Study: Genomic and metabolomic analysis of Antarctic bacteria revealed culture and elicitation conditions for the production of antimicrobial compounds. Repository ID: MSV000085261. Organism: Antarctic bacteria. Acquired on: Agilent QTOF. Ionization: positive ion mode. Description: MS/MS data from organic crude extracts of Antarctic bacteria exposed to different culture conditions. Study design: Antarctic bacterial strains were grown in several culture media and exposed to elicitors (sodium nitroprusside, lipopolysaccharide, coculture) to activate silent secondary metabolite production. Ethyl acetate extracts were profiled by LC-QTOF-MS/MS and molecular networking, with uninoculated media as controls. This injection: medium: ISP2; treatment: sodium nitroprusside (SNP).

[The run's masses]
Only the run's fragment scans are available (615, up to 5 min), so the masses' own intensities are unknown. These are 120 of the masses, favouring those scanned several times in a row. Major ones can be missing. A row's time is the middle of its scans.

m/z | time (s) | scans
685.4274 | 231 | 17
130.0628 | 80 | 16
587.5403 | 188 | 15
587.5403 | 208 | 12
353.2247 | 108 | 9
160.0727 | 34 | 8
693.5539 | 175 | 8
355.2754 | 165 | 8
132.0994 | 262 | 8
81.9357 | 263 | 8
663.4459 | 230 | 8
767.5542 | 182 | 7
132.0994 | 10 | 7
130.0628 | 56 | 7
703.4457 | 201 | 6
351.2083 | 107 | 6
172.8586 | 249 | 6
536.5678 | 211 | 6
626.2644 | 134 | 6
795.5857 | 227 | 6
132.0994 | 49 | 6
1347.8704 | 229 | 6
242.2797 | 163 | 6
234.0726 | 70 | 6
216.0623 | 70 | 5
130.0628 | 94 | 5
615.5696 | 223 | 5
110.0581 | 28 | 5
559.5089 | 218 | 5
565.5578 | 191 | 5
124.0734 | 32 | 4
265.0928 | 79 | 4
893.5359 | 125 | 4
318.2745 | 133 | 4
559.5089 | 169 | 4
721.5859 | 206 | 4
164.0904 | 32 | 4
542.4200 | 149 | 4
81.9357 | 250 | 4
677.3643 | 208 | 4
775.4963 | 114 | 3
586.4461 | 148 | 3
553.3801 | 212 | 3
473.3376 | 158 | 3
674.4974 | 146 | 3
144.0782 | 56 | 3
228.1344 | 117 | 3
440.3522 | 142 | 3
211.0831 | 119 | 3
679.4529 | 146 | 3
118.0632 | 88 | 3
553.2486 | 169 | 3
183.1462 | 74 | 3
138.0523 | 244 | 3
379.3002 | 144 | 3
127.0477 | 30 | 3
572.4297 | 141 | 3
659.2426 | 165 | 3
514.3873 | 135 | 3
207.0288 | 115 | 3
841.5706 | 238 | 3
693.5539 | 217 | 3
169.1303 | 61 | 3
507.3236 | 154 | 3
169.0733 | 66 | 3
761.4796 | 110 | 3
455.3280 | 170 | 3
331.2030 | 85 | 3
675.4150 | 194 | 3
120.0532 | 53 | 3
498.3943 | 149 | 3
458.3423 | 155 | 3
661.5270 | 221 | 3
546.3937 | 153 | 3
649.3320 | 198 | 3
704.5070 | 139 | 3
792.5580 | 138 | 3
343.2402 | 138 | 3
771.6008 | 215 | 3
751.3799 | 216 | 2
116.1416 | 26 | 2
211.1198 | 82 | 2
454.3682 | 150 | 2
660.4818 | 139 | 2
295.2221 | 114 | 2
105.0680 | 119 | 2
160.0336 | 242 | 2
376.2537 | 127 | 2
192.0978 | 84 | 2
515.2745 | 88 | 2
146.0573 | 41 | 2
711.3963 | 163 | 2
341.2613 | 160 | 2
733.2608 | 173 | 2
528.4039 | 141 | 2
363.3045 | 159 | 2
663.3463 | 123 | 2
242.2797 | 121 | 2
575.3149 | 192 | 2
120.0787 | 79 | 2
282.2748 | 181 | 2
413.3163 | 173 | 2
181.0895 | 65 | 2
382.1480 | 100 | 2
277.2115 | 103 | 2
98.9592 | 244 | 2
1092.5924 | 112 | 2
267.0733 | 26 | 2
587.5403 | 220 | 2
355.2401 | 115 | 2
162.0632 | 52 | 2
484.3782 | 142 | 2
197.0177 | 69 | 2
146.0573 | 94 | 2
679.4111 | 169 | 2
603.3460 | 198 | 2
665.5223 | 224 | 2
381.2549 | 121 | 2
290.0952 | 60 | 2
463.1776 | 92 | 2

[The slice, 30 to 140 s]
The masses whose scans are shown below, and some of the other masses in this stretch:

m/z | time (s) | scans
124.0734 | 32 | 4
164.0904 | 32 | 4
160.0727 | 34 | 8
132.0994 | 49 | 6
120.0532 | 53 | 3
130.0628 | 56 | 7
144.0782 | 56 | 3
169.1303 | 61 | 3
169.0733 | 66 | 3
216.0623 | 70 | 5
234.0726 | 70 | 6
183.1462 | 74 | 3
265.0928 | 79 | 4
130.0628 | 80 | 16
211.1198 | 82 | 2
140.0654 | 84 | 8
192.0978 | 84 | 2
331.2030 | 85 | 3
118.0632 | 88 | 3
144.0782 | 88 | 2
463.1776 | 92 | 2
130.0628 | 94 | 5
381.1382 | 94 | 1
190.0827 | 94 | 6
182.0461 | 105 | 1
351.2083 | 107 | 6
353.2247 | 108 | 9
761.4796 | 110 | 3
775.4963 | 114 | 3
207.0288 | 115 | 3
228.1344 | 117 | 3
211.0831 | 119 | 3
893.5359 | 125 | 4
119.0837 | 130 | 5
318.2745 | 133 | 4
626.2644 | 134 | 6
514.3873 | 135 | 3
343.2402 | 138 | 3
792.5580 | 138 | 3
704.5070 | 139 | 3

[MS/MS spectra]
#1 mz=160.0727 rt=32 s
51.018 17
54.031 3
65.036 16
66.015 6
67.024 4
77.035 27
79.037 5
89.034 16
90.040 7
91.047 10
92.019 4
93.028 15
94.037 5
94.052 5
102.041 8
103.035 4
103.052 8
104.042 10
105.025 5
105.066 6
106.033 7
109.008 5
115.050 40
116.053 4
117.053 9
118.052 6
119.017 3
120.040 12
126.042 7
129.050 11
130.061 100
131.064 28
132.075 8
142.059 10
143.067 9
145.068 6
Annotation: Composition C8H11NNaO+; not identified further. This ion alone may not settle the call.

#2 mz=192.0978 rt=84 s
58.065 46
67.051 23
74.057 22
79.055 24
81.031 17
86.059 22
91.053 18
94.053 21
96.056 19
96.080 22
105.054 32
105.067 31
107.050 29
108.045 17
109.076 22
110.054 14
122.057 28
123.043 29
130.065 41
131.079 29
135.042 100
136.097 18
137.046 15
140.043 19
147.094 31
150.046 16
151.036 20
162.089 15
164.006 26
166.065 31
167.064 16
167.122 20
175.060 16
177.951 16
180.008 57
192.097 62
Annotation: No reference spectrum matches. No confident formula. Mass differences fit CH2O to 162.089. Small ions: 105.054 C4H9O3+, 86.059 C4H8NO+, 58.065 C3H8N+.

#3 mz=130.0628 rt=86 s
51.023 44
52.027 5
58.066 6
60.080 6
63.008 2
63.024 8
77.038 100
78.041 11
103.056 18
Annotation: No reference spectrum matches. No confident formula. Small ions: 77.038 C6H5+, 58.066 C3H8N+.

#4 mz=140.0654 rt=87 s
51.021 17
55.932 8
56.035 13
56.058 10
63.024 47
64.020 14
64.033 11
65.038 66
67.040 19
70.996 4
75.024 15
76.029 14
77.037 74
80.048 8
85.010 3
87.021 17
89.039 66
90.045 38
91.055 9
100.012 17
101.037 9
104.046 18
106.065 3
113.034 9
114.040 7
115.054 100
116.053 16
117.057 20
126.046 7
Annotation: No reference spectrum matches. No confident formula. Mass differences fit 2 H2O to 104.046.

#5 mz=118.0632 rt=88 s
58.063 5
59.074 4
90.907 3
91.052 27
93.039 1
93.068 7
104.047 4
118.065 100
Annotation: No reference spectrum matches. No confident formula. Mass differences fit HCN to 91.052.

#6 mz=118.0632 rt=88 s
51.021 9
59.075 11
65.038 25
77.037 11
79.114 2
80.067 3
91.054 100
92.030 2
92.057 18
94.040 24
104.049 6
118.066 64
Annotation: Fragments: 104.049 C7H6N+, 91.054 C7H7+, 77.037 C6H5+, 65.038 C5H5+. Composition C8H8N+; not identified further.

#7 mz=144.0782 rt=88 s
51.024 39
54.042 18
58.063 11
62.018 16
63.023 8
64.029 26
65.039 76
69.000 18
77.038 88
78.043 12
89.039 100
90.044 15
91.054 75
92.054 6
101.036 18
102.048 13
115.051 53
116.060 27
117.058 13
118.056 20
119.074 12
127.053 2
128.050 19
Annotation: Best ion formula, uncertain: C8H11NNa+. This ion alone may not settle the call.

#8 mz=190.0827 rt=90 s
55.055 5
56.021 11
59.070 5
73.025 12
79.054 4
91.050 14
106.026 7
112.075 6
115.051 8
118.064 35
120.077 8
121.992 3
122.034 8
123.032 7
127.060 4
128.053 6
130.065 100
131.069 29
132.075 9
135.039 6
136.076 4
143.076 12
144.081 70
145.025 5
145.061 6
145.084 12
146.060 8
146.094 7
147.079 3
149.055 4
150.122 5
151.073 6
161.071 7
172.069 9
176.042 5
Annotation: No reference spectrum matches. No confident formula.

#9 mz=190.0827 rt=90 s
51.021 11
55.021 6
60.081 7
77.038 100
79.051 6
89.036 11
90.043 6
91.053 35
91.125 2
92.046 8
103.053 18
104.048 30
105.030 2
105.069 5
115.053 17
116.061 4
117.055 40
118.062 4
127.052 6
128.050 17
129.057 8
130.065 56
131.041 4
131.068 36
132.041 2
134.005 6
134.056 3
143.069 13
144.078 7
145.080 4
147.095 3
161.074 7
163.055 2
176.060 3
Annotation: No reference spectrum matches. No confident formula. Small ions: 60.081 C3H10N+.

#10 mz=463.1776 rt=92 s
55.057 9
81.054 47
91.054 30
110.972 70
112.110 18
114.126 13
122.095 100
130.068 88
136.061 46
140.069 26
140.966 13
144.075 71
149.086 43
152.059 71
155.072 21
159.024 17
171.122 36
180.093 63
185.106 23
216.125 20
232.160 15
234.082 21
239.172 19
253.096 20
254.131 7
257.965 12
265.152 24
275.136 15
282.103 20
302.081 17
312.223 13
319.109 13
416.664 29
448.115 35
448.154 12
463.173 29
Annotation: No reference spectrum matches. No confident formula. Small ions: 144.075 C5H10N3O2+, 114.126 C7H16N+, 91.054 C7H7+. Commonly read as 91.054 (benzyl or tropylium), though other structures fit.

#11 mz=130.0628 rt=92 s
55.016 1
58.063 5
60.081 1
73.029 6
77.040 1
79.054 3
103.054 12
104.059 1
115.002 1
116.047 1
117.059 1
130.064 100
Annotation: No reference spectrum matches. No confident formula. Small ions: 79.054 C6H7+, 73.029 C3H5O2+.

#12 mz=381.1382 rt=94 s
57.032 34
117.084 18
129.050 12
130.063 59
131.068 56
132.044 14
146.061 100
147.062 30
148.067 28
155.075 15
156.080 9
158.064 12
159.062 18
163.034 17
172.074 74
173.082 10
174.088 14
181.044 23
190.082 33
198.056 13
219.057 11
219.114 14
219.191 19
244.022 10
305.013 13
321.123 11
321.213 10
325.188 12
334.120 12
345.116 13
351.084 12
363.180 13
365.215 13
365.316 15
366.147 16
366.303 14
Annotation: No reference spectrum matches. No confident formula. Mass differences fit 2 H2O to 345.116, C12H20O10 to 57.032. Small ions: 57.032 C3H5O+.

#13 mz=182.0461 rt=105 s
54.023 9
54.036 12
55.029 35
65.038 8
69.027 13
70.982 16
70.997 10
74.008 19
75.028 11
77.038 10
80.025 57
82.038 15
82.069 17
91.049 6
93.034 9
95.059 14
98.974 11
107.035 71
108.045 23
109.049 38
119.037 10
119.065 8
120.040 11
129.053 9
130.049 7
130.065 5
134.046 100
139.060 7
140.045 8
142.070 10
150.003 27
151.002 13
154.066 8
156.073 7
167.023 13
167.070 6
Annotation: Best ion formula, uncertain: C6H5FN5O+.

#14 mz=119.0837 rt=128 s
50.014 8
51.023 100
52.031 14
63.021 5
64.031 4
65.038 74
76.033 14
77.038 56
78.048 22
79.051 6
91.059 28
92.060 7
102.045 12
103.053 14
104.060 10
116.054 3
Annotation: Composition C9H11+; not identified further.

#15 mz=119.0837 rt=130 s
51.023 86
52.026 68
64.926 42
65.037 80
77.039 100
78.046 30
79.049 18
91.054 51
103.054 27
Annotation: Composition C9H11+; not identified further.

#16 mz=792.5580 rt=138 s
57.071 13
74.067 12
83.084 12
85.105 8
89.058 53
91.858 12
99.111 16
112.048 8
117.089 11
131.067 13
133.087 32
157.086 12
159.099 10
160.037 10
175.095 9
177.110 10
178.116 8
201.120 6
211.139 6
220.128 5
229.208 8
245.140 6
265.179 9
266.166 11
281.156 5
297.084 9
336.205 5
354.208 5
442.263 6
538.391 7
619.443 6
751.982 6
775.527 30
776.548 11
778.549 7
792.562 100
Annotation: Best ion formula, uncertain: C38H82NO15+. A better scan would help confirm this.

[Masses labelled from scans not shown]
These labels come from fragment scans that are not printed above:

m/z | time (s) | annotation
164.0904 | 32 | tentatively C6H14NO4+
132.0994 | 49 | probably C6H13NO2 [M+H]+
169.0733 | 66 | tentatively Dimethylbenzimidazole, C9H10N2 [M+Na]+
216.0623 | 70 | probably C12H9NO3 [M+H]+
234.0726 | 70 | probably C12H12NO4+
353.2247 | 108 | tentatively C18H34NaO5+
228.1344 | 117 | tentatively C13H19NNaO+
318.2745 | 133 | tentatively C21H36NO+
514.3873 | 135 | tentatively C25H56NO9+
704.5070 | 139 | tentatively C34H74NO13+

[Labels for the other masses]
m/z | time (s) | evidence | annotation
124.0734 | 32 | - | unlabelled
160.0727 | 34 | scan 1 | probably C8H11NNaO+
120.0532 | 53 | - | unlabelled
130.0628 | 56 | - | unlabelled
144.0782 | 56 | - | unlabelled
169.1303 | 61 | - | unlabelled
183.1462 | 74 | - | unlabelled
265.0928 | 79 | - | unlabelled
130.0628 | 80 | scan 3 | unlabelled
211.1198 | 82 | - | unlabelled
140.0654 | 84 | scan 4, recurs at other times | unlabelled (perhaps background, or a peak's tail)
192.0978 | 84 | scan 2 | unlabelled
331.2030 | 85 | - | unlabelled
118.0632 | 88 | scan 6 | C8H8N+
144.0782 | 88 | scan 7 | tentatively C8H11NNa+
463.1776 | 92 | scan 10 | unlabelled
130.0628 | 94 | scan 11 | unlabelled
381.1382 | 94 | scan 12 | unlabelled
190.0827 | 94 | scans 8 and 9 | unlabelled
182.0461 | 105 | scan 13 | tentatively C6H5FN5O+
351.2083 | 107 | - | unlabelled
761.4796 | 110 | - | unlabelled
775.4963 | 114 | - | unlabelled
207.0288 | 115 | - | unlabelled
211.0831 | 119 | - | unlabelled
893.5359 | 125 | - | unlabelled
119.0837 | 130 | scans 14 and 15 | C9H11+
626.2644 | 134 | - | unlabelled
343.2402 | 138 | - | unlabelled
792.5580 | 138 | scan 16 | tentatively C38H82NO15+